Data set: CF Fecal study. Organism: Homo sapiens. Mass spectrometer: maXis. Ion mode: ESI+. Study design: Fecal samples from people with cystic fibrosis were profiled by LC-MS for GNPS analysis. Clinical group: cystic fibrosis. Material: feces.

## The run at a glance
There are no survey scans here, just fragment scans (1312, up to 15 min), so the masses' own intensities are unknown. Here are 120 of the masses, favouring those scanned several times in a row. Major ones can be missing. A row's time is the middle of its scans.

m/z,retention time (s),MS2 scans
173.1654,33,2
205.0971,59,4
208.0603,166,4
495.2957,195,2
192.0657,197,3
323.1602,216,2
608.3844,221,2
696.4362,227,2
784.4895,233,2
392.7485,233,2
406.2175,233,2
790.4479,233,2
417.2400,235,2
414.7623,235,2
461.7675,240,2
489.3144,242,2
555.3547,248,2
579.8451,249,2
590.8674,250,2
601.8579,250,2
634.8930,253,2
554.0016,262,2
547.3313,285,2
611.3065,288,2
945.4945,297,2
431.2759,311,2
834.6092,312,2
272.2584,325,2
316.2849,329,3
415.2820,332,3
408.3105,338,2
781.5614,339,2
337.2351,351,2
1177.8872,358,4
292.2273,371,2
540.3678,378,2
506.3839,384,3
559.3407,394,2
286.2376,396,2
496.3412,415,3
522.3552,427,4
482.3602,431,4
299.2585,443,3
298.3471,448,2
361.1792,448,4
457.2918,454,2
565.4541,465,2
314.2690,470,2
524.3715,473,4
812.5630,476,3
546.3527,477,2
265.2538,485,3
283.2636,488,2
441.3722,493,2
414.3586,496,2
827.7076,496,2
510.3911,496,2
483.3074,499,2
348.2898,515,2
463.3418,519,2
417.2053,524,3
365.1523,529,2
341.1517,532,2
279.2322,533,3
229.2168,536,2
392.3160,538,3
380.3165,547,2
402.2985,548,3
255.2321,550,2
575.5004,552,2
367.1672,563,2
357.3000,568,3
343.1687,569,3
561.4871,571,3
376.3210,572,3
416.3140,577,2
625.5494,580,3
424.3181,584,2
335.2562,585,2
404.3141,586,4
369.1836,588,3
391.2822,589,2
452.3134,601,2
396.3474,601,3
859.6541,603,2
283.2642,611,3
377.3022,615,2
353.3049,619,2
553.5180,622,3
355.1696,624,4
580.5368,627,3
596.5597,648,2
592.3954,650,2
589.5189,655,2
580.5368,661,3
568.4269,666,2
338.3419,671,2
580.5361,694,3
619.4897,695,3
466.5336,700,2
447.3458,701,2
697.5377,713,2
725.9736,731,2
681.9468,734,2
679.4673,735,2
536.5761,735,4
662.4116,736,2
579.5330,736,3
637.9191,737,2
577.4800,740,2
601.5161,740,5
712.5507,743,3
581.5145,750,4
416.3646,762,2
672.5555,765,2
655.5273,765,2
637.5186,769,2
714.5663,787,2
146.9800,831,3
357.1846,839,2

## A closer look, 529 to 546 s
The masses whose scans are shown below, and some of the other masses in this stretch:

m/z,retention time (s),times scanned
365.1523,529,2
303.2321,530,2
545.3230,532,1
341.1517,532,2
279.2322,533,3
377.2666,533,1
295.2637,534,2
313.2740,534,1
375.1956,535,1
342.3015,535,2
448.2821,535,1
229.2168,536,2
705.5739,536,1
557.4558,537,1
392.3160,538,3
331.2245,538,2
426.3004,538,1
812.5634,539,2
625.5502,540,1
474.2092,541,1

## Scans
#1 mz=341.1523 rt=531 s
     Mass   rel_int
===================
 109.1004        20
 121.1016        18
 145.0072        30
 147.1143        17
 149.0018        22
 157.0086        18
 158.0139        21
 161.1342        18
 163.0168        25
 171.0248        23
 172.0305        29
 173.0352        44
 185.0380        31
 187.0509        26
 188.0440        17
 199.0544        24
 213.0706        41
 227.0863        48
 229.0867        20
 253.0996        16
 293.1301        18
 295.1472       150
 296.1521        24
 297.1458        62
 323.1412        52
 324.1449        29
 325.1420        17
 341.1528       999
Likely metal adduct ion.

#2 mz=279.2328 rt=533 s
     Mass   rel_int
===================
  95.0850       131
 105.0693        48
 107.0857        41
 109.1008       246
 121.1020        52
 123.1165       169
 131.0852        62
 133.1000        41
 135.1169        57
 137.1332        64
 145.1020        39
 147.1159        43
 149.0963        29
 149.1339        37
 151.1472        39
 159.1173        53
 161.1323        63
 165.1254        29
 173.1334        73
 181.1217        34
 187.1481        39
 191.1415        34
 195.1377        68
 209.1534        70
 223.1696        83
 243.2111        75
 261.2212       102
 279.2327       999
Composition C18H31O2+; not identified further.

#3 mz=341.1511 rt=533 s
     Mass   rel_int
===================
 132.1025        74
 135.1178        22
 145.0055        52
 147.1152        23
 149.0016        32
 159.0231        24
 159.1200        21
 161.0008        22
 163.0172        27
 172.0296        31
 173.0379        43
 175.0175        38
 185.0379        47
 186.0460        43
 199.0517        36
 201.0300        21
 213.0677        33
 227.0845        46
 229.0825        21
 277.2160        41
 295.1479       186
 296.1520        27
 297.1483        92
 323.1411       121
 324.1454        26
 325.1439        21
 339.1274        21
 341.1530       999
Ion formula probably C18H26ClO4+. A better scan would help confirm this.

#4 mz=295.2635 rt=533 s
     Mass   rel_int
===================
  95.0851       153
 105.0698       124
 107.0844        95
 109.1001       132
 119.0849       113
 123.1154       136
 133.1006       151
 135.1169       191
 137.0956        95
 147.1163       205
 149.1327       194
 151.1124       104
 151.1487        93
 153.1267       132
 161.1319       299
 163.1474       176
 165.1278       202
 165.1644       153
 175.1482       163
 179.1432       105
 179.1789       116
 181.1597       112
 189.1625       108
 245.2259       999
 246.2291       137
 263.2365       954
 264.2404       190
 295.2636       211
Composition C19H35O2+; not identified further. Class: Fatty Acyls.

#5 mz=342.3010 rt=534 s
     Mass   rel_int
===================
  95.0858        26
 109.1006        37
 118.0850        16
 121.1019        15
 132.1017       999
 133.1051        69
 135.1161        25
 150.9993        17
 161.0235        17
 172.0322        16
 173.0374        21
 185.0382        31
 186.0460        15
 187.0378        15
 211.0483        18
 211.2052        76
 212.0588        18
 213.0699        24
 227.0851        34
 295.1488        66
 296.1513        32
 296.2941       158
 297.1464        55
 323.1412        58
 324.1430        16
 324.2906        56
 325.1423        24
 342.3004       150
Likely formula C20H39NO3 ([M+H]+, ion C20H40NO3+). Class: Carboxylic acids and derivatives.
Possible structures for C20H39NO3 [M+H]+ (probability):
- Leu-C14:0, CCCCCCCCCCCCCC(=O)NC(CC(C)C)C(=O)O: 0.09
- 3-methyl-2-(tetradecanoylamino)pentanoic acid, CCCCCCCCCCCCCC(=O)NC(C(=O)O)C(C)CC: 0.04
- none of these: 0.87

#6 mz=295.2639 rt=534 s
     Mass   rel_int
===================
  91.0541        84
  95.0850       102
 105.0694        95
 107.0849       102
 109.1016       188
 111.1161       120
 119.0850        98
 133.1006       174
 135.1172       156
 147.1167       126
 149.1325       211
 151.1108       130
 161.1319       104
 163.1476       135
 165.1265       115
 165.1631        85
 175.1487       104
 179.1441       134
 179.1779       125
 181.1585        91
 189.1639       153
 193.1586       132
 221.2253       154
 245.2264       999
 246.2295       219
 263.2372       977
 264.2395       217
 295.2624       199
Likely formula C19H34O2 ([M+H]+, ion C19H35O2+).

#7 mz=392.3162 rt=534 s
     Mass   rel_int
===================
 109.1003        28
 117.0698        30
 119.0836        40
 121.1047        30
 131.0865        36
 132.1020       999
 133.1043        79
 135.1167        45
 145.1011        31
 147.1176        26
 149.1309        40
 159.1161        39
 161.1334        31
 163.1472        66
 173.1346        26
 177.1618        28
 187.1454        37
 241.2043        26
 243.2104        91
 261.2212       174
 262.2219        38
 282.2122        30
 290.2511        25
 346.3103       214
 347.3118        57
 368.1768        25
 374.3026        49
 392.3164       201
Likely formula C24H41NO3 ([M+H]+, ion C24H42NO3+). Class: Carboxylic acids and derivatives.

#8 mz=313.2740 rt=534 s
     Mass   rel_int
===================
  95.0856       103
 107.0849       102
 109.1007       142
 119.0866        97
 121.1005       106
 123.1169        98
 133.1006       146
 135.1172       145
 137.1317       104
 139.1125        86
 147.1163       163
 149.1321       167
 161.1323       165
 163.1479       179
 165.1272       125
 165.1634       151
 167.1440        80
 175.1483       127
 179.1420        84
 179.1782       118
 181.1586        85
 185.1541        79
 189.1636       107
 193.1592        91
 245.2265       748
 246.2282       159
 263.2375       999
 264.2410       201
Composition C19H37O3+; not identified further.

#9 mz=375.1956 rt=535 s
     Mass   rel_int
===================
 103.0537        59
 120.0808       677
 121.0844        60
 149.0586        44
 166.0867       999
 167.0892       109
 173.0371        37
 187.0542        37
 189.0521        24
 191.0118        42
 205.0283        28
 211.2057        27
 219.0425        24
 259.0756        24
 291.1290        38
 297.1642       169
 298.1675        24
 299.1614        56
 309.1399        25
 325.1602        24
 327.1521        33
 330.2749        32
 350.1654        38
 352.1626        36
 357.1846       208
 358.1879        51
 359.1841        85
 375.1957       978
Ranked ion formulas (unconfirmed): C17H31N2O5S+ 0.17. Losses from the precursor: H2O to 357.1846. Small ions: 120.0808 C8H10N+, 103.0537 C8H7+. Often a marker: 120.0808 (phenylalanine immonium); isomers are possible.

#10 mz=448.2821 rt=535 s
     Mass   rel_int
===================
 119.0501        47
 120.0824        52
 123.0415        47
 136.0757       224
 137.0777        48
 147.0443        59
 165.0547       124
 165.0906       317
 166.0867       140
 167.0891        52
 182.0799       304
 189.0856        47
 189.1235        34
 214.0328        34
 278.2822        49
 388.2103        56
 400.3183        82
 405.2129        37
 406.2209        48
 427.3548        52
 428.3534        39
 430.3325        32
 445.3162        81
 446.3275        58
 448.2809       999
Likely the lipid FA 18:3 amide of phenylalanine (C27H39NO3, [M+Na]+). This ion alone may not settle the call.

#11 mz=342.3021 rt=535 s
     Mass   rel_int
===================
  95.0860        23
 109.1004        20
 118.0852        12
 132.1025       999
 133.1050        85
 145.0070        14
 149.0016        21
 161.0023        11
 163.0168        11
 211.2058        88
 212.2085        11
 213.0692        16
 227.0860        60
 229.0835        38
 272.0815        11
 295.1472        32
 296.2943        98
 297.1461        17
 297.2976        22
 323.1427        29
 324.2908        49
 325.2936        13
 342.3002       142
Likely formula C20H39NO3 ([M+H]+, ion C20H40NO3+). Class: Carboxylic acids and derivatives.
Possible structures for C20H39NO3 [M+H]+ (probability):
- Leu-C14:0, CCCCCCCCCCCCCC(=O)NC(CC(C)C)C(=O)O: 0.09
- 3-methyl-2-(tetradecanoylamino)pentanoic acid, CCCCCCCCCCCCCC(=O)NC(C(=O)O)C(C)CC: 0.04
- none of these: 0.87

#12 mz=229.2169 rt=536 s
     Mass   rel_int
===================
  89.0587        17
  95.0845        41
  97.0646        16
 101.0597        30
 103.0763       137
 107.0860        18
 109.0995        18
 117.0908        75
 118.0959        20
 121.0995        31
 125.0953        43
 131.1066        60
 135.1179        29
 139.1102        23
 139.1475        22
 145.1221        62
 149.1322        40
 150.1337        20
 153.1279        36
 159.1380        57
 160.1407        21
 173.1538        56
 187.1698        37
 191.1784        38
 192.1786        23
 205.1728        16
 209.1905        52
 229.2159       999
Likely formula C14H28O2 ([M+H]+, ion C14H29O2+).

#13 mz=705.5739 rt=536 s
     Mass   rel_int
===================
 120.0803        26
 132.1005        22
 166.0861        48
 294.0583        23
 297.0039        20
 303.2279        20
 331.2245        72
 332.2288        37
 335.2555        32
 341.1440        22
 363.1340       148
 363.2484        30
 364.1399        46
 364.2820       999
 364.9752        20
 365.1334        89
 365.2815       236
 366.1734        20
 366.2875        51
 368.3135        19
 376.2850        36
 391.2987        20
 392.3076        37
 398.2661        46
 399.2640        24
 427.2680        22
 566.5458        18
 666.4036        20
Appears at about the same time as scan 5, and together they fit one molecule, C20H39NO3, as [M+H]+ there and [2M+Na]+ here. So this ion is probably C40H78N2NaO6+.

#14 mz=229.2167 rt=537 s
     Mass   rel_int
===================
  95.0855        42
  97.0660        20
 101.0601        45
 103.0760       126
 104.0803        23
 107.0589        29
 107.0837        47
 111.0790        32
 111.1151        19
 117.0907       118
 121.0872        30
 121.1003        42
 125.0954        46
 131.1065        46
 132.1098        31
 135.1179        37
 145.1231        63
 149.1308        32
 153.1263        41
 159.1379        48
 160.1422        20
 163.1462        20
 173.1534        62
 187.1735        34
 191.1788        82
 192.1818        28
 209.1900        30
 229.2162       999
Likely formula C14H28O2 ([M+H]+, ion C14H29O2+). Class: Fatty Acyls.

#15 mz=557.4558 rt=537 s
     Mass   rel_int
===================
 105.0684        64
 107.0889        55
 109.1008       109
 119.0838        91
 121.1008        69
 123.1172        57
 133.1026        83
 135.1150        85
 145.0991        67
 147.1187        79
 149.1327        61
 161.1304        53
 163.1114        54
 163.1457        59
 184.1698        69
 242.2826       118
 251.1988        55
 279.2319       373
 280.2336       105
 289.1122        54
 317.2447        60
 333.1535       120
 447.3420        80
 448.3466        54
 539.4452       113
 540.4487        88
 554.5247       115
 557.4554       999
Composition C36H61O4+; not identified further. A better scan would help confirm this.

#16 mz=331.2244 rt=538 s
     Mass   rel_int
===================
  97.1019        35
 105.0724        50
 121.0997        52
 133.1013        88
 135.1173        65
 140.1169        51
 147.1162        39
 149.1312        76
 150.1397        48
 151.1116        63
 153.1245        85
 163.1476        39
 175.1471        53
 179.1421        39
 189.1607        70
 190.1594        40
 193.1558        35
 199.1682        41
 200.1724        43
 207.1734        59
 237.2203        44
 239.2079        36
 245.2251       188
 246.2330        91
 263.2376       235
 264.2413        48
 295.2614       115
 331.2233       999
Ion formula probably C19H32NaO3+. This ion alone may not settle the call.

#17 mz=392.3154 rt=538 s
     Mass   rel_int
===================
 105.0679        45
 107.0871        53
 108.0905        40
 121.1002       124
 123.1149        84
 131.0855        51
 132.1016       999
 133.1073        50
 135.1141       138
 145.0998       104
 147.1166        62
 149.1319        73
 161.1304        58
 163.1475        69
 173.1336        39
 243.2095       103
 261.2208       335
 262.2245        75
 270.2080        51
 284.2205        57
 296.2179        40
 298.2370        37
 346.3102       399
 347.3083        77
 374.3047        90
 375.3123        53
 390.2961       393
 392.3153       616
Likely formula C24H41NO3 ([M+H]+, ion C24H42NO3+).

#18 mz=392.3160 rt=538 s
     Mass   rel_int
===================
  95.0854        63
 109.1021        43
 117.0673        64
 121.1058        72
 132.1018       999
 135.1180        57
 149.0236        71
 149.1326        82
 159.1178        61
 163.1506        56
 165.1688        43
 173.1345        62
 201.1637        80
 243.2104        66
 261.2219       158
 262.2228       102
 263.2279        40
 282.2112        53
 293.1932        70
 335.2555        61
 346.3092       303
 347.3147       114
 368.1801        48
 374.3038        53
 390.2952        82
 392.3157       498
Likely formula C24H41NO3 ([M+H]+, ion C24H42NO3+).

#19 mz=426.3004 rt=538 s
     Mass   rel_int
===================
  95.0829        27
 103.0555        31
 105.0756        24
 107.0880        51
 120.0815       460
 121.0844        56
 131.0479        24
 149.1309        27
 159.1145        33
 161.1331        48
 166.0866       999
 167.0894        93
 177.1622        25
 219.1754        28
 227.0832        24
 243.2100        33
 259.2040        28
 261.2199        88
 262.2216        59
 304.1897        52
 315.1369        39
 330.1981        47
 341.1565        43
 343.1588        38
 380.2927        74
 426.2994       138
Appears at about the same time as scan 10, and the two masses fit one molecule, C27H39NO3, as [M+Na]+ there and [M+H]+ here. The ion is then C27H40NO3+.

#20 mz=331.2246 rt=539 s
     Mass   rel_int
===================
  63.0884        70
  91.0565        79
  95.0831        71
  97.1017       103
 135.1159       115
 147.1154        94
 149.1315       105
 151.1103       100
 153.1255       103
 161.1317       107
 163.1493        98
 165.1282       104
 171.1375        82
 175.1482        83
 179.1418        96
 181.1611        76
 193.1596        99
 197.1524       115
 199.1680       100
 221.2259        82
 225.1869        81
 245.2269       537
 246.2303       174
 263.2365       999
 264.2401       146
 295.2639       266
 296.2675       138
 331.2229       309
Ion formula probably C19H32NaO3+. This ion alone may not settle the call.

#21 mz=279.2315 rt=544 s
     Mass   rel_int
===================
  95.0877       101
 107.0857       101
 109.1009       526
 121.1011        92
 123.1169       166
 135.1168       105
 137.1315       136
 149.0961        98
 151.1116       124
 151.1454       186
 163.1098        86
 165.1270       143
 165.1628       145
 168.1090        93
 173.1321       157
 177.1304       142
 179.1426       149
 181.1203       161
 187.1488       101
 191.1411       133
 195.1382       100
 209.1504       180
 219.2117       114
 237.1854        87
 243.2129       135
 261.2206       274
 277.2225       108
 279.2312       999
A weak lead: FA 18:3, C18H30O2, [M+H]+.

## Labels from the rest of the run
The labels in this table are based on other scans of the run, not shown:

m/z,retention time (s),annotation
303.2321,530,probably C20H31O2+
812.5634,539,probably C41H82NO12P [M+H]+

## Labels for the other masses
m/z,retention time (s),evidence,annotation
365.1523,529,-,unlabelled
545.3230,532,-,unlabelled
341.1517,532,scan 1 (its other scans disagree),probably a metal adduct ion
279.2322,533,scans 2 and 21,"tentatively FA 18:3, C18H30O2 [M+H]+"
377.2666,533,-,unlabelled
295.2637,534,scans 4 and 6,probably C19H34O2 [M+H]+
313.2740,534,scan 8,C19H37O3+
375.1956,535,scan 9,unlabelled
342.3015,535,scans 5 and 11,probably C20H39NO3 [M+H]+
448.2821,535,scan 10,"likely FA 18:3 amide of phenylalanine, C27H39NO3 [M+Na]+"
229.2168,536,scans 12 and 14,probably C14H28O2 [M+H]+
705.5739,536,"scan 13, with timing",probably [2M+Na]+ of the molecule that gives 342.3015 (C20H39NO3)
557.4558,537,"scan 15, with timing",probably [2M+H]+ of the molecule that gives 279.2322 (tentatively FA 18:3)
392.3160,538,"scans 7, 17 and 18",probably C24H41NO3 [M+H]+
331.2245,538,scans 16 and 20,tentatively C19H32NaO3+
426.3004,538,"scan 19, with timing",probably [M+H]+ of the molecule that gives 448.2821 (likely FA 18:3 amide of phenylalanine)
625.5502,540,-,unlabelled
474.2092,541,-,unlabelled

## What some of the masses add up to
- At 533 s, 2 masses probably come from one molecule, tentatively FA 18:3 (C18H30O2): 279.2322 [M+H]+ and 557.4558 [2M+H]+.
- At 535 s, 2 masses probably come from one molecule, C20H39NO3: 342.3015 [M+H]+ and 705.5739 [2M+Na]+.
- At 535 s, 2 masses probably come from one molecule, likely FA 18:3 amide of phenylalanine (C27H39NO3): 448.2821 [M+Na]+ and 426.3004 [M+H]+.